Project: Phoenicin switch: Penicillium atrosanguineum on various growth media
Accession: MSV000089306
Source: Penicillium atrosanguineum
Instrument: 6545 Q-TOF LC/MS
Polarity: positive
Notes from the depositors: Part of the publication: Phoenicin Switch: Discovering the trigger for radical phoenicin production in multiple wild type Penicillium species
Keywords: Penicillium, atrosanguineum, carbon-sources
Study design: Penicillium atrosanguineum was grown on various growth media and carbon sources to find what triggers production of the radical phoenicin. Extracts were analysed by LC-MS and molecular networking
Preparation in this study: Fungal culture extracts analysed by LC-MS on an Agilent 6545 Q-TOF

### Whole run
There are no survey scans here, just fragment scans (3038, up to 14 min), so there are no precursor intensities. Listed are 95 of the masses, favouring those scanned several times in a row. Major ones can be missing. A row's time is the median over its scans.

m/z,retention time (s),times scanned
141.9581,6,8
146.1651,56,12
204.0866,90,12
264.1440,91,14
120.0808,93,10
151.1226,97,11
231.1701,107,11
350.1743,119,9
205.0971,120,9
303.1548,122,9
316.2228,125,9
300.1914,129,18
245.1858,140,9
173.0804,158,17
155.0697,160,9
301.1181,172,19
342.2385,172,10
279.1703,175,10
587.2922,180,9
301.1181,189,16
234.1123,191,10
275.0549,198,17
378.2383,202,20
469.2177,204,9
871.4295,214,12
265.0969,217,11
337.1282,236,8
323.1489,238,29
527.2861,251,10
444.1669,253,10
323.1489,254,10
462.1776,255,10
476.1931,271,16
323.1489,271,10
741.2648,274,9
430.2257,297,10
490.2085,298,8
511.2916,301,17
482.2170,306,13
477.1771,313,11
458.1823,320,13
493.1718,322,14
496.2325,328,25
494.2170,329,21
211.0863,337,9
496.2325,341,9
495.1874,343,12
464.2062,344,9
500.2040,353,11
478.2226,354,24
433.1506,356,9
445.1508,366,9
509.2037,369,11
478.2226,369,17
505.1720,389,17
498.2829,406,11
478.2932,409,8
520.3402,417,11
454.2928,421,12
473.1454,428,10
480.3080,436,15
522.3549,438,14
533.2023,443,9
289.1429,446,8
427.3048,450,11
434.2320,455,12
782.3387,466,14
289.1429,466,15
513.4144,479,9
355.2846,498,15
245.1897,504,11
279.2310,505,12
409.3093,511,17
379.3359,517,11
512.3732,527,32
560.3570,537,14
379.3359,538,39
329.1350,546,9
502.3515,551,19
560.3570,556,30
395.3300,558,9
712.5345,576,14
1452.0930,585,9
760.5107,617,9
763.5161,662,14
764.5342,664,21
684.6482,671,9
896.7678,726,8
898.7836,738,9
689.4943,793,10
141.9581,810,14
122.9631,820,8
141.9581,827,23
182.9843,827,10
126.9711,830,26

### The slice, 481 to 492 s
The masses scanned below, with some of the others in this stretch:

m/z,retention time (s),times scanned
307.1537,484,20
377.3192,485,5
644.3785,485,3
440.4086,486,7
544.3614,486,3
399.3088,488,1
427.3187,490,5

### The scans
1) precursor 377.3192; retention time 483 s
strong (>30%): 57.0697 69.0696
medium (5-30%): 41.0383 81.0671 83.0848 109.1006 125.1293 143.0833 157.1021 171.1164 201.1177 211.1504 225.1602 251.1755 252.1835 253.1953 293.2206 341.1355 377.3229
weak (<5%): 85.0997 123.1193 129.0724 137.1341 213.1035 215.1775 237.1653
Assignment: Ion formula C28H41+; adduct and structure open. (p = 0.94). Class: Steroids and steroid derivatives. A better scan would help confirm this.
Annotated peaks:
  377.3229 C28H41+ precursor
  253.1953 C19H25+
  171.1164 C13H15+
  157.1021 C12H13+
  109.1006 C8H13+
  83.0848 C6H11+
  69.0696 C5H9+
  57.0697 C4H9+
  41.0383 C3H5+

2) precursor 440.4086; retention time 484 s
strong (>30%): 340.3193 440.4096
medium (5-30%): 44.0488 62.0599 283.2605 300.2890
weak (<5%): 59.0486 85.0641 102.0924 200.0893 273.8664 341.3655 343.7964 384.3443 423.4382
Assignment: Ion C27H54NO3+, likely [M+H]+ of C27H53NO3; structure open.

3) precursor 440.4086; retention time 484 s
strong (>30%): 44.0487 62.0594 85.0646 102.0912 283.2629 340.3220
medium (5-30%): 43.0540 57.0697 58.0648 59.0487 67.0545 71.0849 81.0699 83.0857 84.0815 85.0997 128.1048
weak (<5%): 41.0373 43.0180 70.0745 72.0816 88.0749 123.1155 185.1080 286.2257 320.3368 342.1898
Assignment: Ion C27H54NO3+, likely [M+H]+ of C27H53NO3; structure open. (p = 0.71).
Annotated peaks:
  283.2629 C18H35O2+
  102.0912 C5H12NO+
  85.0646 C5H9O+
  84.0815 C5H10N+
  83.0857 C6H11+
  81.0699 C6H9+
  72.0816 C4H10N+
  71.0849 C5H11+
  67.0545 C5H7+
  62.0594 C2H8NO+
  59.0487 C3H7O+
  58.0648 C3H8N+
  57.0697 C4H9+
  44.0487 C2H6N+
  43.0540 C3H7+
  43.0180 C2H3O+

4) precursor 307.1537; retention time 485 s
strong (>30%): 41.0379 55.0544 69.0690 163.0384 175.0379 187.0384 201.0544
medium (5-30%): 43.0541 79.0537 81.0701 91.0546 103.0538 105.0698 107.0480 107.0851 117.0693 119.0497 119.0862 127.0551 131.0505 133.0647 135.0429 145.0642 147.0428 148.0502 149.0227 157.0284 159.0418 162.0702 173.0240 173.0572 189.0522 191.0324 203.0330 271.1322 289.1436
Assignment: Tentative composition C17H23O5+. A better scan would help confirm this. (p = 0.78).
Annotated peaks:
  289.1436 C17H21O4+ (loss of H2O)
  271.1322 C17H19O3+ (loss of 2 H2O)
  175.0379 C10H7O3+
  163.0384 C9H7O3+
  149.0227 C8H5O3+
  145.0642 C10H9O+
  133.0647 C9H9O+
  119.0862 C9H11+
  119.0497 C8H7O+
  117.0693 C9H9+
  107.0851 C8H11+
  105.0698 C8H9+
  103.0538 C8H7+
  91.0546 C7H7+
  81.0701 C6H9+
  79.0537 C6H7+
  69.0690 C5H9+
  55.0544 C4H7+
  43.0541 C3H7+
  41.0379 C3H5+

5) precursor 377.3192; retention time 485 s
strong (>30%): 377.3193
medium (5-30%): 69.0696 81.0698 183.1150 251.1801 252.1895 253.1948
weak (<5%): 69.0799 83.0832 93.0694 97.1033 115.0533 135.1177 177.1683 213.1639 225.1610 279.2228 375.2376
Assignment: Ion formula C28H41+; adduct and structure open. (p = 0.94). Class: Steroids and steroid derivatives. A better scan would help confirm this.
Annotated peaks:
  377.3193 C28H41+ precursor
  253.1948 C19H25+
  251.1801 C19H23+
  213.1639 C16H21+
  135.1177 C10H15+
  115.0533 C9H7+
  93.0694 C7H9+
  81.0698 C6H9+
  69.0696 C5H9+

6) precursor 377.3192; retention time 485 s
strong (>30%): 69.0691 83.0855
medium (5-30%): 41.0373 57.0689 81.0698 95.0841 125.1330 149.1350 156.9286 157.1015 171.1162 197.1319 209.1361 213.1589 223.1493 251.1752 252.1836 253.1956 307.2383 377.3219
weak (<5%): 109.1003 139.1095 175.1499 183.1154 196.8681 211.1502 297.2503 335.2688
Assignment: Ion C28H41+, likely [M+H-2H2O]+ of C28H44O2; structure open. (p = 0.80). Class: Steroids and steroid derivatives.
Annotated peaks:
  377.3219 C28H41+ precursor
  253.1956 C19H25+
  197.1319 C15H17+
  171.1162 C13H15+
  157.1015 C12H13+
  125.1330 C9H17+
  109.1003 C8H13+
  83.0855 C6H11+
  81.0698 C6H9+
  69.0691 C5H9+
  57.0689 C4H9+
Chance of each structure for C28H44O2 [M+H-2H2O]+:
  5,6-Epoxyergosterol, CC(C)C(C)C=CC(C)C1CCC2C3=CC4OC45CC(O)CCC5(C)C3CCC21C, p=10%
  CC(C)C(C)C=CC(C)C1CCC2C3=CCC4(O)CC(O)CCC4(C)C3=CCC21C (in silico), p=4%
  CC(C)C(C)C=CC(C)C1CCC2C3=CC(O)C4=CC(O)CCC4(C)C3CCC21C (in silico), p=4%
  other, p=82%

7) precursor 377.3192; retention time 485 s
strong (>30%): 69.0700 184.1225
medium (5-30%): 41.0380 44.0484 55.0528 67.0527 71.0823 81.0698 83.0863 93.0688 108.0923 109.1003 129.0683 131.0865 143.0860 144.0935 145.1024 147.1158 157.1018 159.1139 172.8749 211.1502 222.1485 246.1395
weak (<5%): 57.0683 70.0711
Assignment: Ion formula C28H41+; adduct and structure open. (p = 0.94). Class: Steroids and steroid derivatives. A better scan would help confirm this.
Annotated peaks:
  157.1018 C12H13+
  147.1158 C11H15+
  144.0935 C11H12+•
  143.0860 C11H11+
  109.1003 C8H13+
  83.0863 C6H11+
  81.0698 C6H9+
  69.0700 C5H9+
  41.0380 C3H5+

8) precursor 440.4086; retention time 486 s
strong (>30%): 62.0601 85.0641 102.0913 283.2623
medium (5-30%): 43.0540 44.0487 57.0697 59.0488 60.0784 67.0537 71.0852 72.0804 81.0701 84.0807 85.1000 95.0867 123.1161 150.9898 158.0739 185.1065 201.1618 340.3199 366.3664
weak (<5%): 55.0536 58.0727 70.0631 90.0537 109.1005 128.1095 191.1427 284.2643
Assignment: Ion C27H54NO3+, likely [M+H]+ of C27H53NO3; structure open. (p = 0.72).
Annotated peaks:
  340.3199 C21H42NO2+
  283.2623 C18H35O2+
  123.1161 C9H15+
  102.0913 C5H12NO+
  85.0641 C5H9O+
  84.0807 C5H10N+
  81.0701 C6H9+
  72.0804 C4H10N+
  71.0852 C5H11+
  67.0537 C5H7+
  62.0601 C2H8NO+
  59.0488 C3H7O+
  57.0697 C4H9+
  44.0487 C2H6N+
  43.0540 C3H7+

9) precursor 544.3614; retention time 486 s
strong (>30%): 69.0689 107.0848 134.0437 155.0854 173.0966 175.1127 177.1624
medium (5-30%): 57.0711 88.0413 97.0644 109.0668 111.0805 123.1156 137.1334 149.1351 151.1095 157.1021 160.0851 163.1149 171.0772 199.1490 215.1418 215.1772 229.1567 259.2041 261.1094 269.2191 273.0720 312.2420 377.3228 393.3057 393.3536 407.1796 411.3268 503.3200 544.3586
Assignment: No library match. No confident formula. Low-mass fragments fit 155.0854 C12H11+, 111.0805 C7H11O+, 97.0644 C6H9O+.

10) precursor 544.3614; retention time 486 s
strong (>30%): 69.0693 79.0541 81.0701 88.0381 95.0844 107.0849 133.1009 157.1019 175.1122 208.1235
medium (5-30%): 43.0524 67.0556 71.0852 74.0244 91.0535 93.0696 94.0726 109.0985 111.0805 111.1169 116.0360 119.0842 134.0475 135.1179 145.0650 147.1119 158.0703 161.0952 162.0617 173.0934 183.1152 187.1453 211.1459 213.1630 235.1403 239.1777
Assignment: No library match. No confident formula. Low-mass fragments fit 133.1009 C10H13+, 111.1169 C8H15+, 111.0805 C7H11O+, 93.0696 C7H9+, 81.0701 C6H9+, 79.0541 C6H7+, 71.0852 C5H11+, 69.0693 C5H9+.

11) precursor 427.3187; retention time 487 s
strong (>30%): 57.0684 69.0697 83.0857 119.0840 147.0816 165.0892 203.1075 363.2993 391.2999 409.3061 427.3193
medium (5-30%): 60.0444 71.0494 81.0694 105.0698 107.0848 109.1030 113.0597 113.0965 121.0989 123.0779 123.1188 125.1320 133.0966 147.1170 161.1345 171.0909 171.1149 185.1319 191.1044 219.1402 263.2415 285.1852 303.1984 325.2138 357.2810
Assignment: Tentative composition C28H43O3+. A better scan would help confirm this.

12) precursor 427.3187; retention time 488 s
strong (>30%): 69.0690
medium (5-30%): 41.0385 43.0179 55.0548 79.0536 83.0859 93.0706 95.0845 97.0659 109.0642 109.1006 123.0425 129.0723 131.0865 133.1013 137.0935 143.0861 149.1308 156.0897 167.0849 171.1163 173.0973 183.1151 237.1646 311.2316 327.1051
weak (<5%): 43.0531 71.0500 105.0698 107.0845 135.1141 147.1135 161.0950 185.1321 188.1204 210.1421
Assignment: Tentative composition C28H43O3+. A better scan would help confirm this. (p = 0.85).
Annotated peaks:
  237.1646 C18H21+
  185.1321 C14H17+
  171.1163 C13H15+
  167.0849 C13H11+
  143.0861 C11H11+
  133.1013 C10H13+
  109.1006 C8H13+
  109.0642 C7H9O+
  107.0845 C8H11+
  105.0698 C8H9+
  93.0706 C7H9+
  83.0859 C6H11+
  79.0536 C6H7+
  71.0500 C4H7O+
  69.0690 C5H9+
  55.0548 C4H7+
  43.0179 C2H3O+
  41.0385 C3H5+

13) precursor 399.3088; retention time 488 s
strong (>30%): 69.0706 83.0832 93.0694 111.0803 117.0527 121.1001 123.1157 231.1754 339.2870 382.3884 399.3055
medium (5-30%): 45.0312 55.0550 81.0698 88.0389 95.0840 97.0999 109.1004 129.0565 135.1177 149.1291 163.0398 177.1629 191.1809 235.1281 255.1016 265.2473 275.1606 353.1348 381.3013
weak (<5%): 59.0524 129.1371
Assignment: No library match. No confident formula. Losses from the precursor: C2H4O2 to 339.2870. Low-mass fragments fit 111.0803 C7H11O+, 93.0694 C7H9+, 88.0389 C3H6NO2+, 81.0698 C6H9+.

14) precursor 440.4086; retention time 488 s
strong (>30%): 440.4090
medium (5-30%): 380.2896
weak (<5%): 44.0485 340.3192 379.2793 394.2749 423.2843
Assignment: Tentative composition C27H54NO3+. A better scan would help confirm this.

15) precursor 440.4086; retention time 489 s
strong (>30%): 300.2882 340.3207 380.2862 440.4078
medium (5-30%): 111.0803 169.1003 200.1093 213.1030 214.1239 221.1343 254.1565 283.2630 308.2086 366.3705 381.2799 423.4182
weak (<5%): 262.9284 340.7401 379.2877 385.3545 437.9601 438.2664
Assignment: Tentative composition C27H54NO3+. A better scan would help confirm this.

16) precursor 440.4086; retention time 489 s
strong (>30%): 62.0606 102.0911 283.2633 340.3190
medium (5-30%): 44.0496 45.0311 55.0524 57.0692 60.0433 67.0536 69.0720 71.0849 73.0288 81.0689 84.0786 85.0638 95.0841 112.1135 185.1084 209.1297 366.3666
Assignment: Ion C27H54NO3+, likely [M+H]+ of C27H53NO3; structure open. A better scan would help confirm this. (p = 0.88).
Annotated peaks:
  283.2633 C18H35O2+
  102.0911 C5H12NO+
  85.0638 C5H9O+
  81.0689 C6H9+
  73.0288 C3H5O2+
  71.0849 C5H11+
  67.0536 C5H7+
  62.0606 C2H8NO+
  57.0692 C4H9+
  44.0496 C2H6N+
Chance of each structure for C27H53NO3 [M+H]+:
  CCCCCCCCCCCCCCCC(=O)OCCN1C(C)(C)CC(O)CC1(C)C (in silico), p=16%
  other, p=84%

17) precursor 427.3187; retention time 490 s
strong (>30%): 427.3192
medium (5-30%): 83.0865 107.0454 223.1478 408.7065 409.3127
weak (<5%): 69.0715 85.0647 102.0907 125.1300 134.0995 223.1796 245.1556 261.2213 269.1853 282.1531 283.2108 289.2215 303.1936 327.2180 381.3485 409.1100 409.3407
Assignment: Tentative composition C28H43O3+. A better scan would help confirm this.

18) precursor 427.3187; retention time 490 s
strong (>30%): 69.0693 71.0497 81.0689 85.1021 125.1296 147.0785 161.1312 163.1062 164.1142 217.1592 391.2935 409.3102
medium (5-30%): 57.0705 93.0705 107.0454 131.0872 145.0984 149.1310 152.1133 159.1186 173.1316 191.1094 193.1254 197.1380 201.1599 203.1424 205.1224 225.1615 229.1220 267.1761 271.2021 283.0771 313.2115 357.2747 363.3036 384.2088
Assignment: Tentative composition C28H43O3+. A better scan would help confirm this.

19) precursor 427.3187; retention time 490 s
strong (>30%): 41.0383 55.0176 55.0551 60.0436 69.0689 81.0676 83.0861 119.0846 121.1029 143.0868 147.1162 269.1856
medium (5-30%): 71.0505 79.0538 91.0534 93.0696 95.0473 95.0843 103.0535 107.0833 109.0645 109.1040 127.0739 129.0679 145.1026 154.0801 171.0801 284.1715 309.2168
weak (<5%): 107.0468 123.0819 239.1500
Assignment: Tentative composition C28H43O3+. A better scan would help confirm this. (p = 0.88).
Annotated peaks:
  171.0801 C12H11O+
  147.1162 C11H15+
  119.0846 C9H11+
  109.0645 C7H9O+
  103.0535 C8H7+
  93.0696 C7H9+
  91.0534 C7H7+
  83.0861 C6H11+
  79.0538 C6H7+
  69.0689 C5H9+
  55.0551 C4H7+
  55.0176 C3H3O+
  41.0383 C3H5+

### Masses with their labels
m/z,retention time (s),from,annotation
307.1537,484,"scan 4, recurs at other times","tentatively C17H23O5+ (perhaps background, or a peak's tail)"
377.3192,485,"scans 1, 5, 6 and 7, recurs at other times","probably C28H44O2 [M+H-2H2O]+ (perhaps background, or a peak's tail)"
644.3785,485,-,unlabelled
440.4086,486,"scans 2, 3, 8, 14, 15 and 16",probably C27H53NO3 [M+H]+
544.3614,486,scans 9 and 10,unlabelled
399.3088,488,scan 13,unlabelled
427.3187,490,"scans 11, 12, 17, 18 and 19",tentatively C28H43O3+